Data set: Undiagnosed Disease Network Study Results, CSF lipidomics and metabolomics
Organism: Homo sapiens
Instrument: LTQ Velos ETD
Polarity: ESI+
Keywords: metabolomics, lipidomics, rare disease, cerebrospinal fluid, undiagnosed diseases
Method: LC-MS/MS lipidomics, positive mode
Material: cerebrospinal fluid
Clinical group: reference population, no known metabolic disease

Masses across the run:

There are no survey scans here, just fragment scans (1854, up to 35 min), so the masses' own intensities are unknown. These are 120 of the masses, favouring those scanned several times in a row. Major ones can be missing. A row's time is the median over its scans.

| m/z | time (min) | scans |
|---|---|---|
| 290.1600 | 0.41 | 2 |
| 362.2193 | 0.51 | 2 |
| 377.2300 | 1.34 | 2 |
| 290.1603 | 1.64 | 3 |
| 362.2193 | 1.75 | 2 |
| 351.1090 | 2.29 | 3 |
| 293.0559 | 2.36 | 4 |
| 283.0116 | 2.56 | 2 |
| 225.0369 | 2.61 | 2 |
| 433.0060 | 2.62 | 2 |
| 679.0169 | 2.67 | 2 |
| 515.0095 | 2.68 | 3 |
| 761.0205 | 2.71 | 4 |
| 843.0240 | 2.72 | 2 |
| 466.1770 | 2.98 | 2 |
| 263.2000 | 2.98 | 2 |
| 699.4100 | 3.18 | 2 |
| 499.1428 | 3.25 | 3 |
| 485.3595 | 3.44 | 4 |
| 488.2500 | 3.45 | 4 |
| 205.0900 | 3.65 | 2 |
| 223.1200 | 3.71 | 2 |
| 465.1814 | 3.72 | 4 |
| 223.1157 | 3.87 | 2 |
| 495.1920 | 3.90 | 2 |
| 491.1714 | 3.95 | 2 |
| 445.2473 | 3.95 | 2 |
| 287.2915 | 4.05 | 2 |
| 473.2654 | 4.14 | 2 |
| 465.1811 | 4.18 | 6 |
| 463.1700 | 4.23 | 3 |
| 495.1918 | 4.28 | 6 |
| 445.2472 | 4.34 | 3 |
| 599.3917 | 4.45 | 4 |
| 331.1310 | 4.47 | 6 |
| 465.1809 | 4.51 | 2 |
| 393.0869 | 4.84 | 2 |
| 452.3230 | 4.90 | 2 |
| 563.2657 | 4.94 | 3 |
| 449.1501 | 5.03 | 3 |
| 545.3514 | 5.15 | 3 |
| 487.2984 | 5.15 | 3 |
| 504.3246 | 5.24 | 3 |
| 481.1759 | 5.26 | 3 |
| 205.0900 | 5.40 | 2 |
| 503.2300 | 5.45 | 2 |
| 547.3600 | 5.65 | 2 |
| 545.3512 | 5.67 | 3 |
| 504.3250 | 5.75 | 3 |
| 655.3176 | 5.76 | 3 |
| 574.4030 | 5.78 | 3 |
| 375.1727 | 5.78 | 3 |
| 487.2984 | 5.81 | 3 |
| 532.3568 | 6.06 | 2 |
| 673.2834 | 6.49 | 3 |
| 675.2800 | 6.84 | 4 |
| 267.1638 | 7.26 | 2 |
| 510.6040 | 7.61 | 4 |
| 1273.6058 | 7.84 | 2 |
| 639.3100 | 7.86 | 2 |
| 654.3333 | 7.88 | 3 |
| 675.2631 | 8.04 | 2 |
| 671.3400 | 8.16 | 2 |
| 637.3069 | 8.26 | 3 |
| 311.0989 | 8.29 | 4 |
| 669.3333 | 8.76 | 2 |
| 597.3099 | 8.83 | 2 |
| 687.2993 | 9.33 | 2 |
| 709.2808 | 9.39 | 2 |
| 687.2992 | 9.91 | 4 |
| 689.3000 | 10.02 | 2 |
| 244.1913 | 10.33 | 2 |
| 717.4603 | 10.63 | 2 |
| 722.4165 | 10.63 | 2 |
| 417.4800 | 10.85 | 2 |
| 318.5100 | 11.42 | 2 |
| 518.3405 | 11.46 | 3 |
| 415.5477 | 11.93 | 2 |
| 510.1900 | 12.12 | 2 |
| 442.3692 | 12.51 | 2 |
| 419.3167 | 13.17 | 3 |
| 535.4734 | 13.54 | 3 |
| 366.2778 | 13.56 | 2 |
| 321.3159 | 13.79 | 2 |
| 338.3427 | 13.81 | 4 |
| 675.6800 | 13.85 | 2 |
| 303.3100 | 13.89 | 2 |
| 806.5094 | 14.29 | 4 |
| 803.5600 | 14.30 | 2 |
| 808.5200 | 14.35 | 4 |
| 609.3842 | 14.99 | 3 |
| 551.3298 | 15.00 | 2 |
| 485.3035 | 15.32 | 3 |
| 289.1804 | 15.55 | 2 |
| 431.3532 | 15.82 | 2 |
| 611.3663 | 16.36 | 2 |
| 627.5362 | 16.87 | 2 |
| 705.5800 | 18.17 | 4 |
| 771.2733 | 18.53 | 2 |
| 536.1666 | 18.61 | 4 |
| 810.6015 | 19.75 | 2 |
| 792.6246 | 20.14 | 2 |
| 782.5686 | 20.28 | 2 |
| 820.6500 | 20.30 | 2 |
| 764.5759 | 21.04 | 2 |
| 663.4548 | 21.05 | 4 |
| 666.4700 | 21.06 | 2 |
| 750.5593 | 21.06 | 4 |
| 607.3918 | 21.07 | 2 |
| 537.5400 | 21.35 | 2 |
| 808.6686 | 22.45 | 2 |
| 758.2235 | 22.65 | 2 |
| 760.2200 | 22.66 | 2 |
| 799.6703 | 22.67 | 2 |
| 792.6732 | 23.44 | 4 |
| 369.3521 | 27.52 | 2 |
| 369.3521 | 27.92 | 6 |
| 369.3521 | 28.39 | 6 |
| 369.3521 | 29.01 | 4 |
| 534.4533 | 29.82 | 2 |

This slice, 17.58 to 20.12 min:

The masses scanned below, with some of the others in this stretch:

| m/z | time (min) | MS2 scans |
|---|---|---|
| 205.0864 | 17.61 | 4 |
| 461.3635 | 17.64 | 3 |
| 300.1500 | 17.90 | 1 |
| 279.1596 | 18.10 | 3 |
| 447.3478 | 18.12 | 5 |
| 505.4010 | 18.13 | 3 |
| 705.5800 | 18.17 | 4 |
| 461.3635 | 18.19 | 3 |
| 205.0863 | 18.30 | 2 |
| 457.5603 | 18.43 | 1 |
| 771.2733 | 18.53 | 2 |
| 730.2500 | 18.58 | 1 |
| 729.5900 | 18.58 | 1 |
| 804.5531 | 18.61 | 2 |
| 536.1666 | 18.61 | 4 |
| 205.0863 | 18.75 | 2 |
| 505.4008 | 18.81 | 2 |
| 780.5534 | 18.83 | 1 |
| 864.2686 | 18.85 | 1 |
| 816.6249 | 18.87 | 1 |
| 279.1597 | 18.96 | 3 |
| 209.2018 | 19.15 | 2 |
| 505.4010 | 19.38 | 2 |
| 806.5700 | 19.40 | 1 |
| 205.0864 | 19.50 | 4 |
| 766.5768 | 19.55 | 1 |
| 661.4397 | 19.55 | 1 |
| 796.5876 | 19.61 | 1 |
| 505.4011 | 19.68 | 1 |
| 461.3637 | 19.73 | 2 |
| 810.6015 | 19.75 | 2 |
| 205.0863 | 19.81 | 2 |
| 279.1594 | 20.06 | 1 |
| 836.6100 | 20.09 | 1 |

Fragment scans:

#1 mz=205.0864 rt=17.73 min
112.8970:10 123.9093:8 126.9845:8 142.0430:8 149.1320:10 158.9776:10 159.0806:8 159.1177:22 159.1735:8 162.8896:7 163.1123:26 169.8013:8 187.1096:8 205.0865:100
Best ion formula, uncertain: C12H13O3+. This scan alone may not settle the call.

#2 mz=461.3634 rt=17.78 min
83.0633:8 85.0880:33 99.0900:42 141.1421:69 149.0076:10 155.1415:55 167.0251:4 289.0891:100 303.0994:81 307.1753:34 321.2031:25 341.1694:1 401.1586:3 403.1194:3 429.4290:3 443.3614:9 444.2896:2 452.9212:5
Composition C29H49O4+; not identified further. This scan alone may not settle the call. Some main peaks are unassigned, so the spectrum may be mixed.

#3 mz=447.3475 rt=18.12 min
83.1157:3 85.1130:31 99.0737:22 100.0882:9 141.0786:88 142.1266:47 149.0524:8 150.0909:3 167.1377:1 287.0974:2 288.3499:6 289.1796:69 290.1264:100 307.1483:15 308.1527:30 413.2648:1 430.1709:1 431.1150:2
Best ion formula, uncertain: C28H47O4+. Some main peaks are unassigned, so the spectrum may be mixed.

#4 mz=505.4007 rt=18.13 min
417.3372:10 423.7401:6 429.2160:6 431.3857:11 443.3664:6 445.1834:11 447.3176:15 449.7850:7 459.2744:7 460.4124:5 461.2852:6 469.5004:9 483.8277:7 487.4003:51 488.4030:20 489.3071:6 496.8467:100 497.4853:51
Best ion formula, uncertain: C30H53N2O4+. This scan alone may not settle the call. Some main peaks are unassigned, so the spectrum may be mixed.

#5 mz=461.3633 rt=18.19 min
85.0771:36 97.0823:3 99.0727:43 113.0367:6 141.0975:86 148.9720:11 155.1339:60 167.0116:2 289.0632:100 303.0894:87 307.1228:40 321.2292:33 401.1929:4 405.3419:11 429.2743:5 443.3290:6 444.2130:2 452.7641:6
Composition C29H49O4+; not identified further. This scan alone may not settle the call. Some main peaks are unassigned, so the spectrum may be mixed.

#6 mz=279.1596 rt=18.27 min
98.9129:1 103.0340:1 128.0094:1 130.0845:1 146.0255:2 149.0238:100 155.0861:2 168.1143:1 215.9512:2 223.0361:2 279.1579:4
Likely formula C16H22O4 ([M+H]+, ion C16H23O4+). Class: Benzene and substituted derivatives.
Peaks:
  m/z 279.1579 C16H23O4+ precursor
  m/z 149.0238 C8H5O3+ (C8H18O lost)

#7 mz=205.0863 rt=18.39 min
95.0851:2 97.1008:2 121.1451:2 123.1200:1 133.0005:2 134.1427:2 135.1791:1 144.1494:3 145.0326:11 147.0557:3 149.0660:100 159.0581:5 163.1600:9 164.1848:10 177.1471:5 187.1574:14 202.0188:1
Best ion formula, uncertain: C12H13O3+. This scan alone may not settle the call. Some main peaks are unassigned, so the spectrum may be mixed.

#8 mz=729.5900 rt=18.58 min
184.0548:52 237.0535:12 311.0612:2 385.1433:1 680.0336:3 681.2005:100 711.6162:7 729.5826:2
Best ion formula, uncertain: C41H82N2O6P+. This scan alone may not settle the call. Some main peaks are unassigned, so the spectrum may be mixed.

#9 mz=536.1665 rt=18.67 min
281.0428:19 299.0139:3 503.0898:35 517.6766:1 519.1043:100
Likely siloxane background ion. This scan alone may not settle the call.

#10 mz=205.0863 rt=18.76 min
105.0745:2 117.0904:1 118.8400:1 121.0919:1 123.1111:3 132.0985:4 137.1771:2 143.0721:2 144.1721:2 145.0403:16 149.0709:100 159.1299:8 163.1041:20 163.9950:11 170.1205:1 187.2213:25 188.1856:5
Best ion formula, uncertain: C12H13O3+. This scan alone may not settle the call. Some main peaks are unassigned, so the spectrum may be mixed.

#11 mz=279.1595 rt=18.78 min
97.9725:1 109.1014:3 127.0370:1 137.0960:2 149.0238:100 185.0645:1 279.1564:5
Tentatively Dibutyl phthalate, CCCCOC(=O)c1ccccc1C(=O)OCCCC or a related isomer (C16H22O4, [M+H]+). Class: Benzene and substituted derivatives.
Peaks:
  m/z 279.1564 C16H23O4+ precursor
  m/z 149.0238 C8H5O3+ (C8H18O lost)

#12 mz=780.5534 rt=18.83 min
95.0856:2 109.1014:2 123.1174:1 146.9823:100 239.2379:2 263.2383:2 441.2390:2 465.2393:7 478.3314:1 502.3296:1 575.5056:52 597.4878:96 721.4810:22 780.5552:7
Likely formula C42H80NO8P ([M+Na]+, ion C42H80NNaO8P+). Class: Glycerophospholipids.
Peaks:
  m/z 780.5552 C42H80NNaO8P+ precursor
  m/z 721.4810 C39H71NaO8P+ (C3H9N lost)
  m/z 575.5056 C37H67O4+
  m/z 465.2393 C23H39NaO6P+
  m/z 146.9823 C2H5NaO4P+

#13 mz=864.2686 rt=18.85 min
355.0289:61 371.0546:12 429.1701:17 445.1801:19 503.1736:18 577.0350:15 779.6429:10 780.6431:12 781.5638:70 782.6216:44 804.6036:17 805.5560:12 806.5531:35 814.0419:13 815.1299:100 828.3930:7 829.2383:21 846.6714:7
Likely siloxane background ion. This scan alone may not settle the call.

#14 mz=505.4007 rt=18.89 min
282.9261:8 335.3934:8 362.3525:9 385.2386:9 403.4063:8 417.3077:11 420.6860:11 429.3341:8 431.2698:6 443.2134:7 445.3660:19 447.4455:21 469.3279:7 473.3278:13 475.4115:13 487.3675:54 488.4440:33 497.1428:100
Best ion formula, uncertain: C30H53N2O4+. This scan alone may not settle the call.

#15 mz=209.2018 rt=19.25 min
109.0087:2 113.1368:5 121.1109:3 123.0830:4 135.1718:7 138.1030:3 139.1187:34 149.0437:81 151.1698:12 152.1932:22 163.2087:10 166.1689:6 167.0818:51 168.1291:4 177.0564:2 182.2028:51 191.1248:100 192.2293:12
Composition C13H25N2+; not identified further. This scan alone may not settle the call. Some main peaks are unassigned, so the spectrum may be mixed.

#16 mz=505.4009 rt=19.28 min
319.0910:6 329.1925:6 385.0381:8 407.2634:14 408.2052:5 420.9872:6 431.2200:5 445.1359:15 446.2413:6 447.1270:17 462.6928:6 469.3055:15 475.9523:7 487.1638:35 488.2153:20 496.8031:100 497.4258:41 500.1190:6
Best ion formula, uncertain: C30H53N2O4+. This scan alone may not settle the call. Some main peaks are unassigned, so the spectrum may be mixed.

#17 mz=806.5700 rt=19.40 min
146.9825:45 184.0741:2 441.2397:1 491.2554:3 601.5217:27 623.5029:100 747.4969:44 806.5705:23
Best ion formula, uncertain: C44H82NNaO8P+. Class: Glycerophospholipids. This scan alone may not settle the call.
Peaks:
  m/z 806.5705 C44H82NNaO8P+ precursor
  m/z 747.4969 C41H73NaO8P+ (C3H9N lost)
  m/z 601.5217 C39H69O4+
  m/z 146.9825 C2H5NaO4P+

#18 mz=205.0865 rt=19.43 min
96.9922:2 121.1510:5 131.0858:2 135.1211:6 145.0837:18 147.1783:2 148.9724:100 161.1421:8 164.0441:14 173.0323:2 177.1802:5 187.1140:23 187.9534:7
Best ion formula, uncertain: C12H13O3+. This scan alone may not settle the call. Some main peaks are unassigned, so the spectrum may be mixed.

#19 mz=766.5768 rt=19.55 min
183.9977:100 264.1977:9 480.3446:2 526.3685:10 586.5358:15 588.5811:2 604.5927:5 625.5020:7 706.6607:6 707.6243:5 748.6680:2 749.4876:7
Best ion formula, uncertain: C44H81NO7P+. Some main peaks are unassigned, so the spectrum may be mixed.

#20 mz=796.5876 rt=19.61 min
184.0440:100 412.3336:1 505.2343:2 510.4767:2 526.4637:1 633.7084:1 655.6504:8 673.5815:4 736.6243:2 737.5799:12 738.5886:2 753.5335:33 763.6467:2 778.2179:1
Probably PE 40:4, C45H82NO8P, as [M+H]+. This scan alone may not settle the call.
Peaks:
  m/z 753.5335 C42H76NO8P+•

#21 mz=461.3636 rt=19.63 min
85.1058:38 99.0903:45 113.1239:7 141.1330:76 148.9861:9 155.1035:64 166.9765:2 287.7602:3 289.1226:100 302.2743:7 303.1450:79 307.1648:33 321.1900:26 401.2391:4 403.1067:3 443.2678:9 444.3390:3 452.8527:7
Best ion formula, uncertain: C29H49O4+. This scan alone may not settle the call. Some main peaks are unassigned, so the spectrum may be mixed.

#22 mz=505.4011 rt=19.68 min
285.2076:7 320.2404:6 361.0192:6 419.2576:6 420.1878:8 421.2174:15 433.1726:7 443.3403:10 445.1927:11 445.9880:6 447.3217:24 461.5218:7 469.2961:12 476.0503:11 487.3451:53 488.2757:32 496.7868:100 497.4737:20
Best ion formula, uncertain: C30H53N2O4+. This scan alone may not settle the call. Some main peaks are unassigned, so the spectrum may be mixed.

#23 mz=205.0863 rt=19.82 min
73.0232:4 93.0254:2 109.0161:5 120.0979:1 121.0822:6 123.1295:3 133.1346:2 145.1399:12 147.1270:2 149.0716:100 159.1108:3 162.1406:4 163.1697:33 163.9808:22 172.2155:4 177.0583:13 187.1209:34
Best ion formula, uncertain: C12H13O3+. This scan alone may not settle the call. Some main peaks are unassigned, so the spectrum may be mixed.

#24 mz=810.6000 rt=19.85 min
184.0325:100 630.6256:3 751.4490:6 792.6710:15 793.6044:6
Best ion formula, uncertain: C46H85NO8P+. This scan alone may not settle the call.

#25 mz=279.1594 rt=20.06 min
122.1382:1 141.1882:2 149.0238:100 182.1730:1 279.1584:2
Likely formula C16H22O4 ([M+H]+, ion C16H23O4+). Class: Benzene and substituted derivatives.
Peaks:
  m/z 279.1584 C16H23O4+ precursor
  m/z 149.0238 C8H5O3+ (C8H18O lost)

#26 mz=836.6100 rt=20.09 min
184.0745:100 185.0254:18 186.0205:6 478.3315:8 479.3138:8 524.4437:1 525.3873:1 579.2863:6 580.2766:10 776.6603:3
Tentatively the lipid PC 40:6 (C48H84NO8P, [M+H]+). The selected precursor is its M+2 isotope peak.

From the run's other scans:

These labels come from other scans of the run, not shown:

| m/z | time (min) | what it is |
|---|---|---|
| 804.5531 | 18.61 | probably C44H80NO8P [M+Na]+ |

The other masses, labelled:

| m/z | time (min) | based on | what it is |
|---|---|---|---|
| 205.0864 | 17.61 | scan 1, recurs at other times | tentatively C12H13O3+ (perhaps background, or a peak's tail) |
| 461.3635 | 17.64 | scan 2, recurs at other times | probably C29H49O4+ (the spectrum may be mixed) (perhaps background, or a peak's tail) |
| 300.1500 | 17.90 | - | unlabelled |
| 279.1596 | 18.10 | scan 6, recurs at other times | probably C16H22O4 [M+H]+ (perhaps background, or a peak's tail) |
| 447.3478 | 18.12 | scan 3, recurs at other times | tentatively C28H47O4+ (the spectrum may be mixed) (perhaps background, or a peak's tail) |
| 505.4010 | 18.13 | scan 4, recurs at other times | tentatively C30H53N2O4+ (the spectrum may be mixed) (perhaps background, or a peak's tail) |
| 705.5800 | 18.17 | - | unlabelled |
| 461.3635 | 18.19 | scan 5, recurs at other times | probably C29H49O4+ (the spectrum may be mixed) (perhaps background, or a peak's tail) |
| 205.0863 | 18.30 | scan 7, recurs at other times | tentatively C12H13O3+ (the spectrum may be mixed) (perhaps background, or a peak's tail) |
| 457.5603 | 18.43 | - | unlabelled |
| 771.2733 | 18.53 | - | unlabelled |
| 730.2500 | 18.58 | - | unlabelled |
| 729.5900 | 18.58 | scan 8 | tentatively C41H82N2O6P+ (the spectrum may be mixed) |
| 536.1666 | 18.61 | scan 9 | probably a siloxane background ion |
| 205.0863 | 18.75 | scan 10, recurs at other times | tentatively C12H13O3+ (the spectrum may be mixed) (perhaps background, or a peak's tail) |
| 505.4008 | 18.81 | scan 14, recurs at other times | tentatively C30H53N2O4+ (perhaps background, or a peak's tail) |
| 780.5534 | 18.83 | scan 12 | probably C42H80NO8P [M+Na]+ |
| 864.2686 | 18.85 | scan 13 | probably a siloxane background ion |
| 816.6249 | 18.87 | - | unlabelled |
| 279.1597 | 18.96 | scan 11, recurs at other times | tentatively Dibutyl phthalate or an isomer, C16H22O4 [M+H]+, usually a lab contaminant (perhaps background, or a peak's tail) |
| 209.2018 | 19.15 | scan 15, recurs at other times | probably C13H25N2+ (the spectrum may be mixed) (perhaps background, or a peak's tail) |
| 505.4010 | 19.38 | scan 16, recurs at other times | tentatively C30H53N2O4+ (the spectrum may be mixed) (perhaps background, or a peak's tail) |
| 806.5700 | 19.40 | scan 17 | tentatively C44H82NNaO8P+ |
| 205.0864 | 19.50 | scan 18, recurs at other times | tentatively C12H13O3+ (the spectrum may be mixed) (perhaps background, or a peak's tail) |
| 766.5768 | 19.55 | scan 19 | tentatively C44H81NO7P+ (the spectrum may be mixed) |
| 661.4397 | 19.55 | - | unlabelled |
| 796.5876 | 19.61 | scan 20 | likely PE 40:4, C45H82NO8P [M+H]+ |
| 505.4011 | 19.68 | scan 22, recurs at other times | tentatively C30H53N2O4+ (the spectrum may be mixed) (perhaps background, or a peak's tail) |
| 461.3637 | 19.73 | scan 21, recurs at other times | tentatively C29H49O4+ (the spectrum may be mixed) (perhaps background, or a peak's tail) |
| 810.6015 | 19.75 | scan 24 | tentatively C46H85NO8P+ |
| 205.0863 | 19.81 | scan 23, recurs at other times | tentatively C12H13O3+ (the spectrum may be mixed) (perhaps background, or a peak's tail) |
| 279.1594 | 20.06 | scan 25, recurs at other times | probably C16H22O4 [M+H]+ (perhaps background, or a peak's tail) |
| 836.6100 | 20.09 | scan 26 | perhaps an isotope peak of C48H85NO8P+ |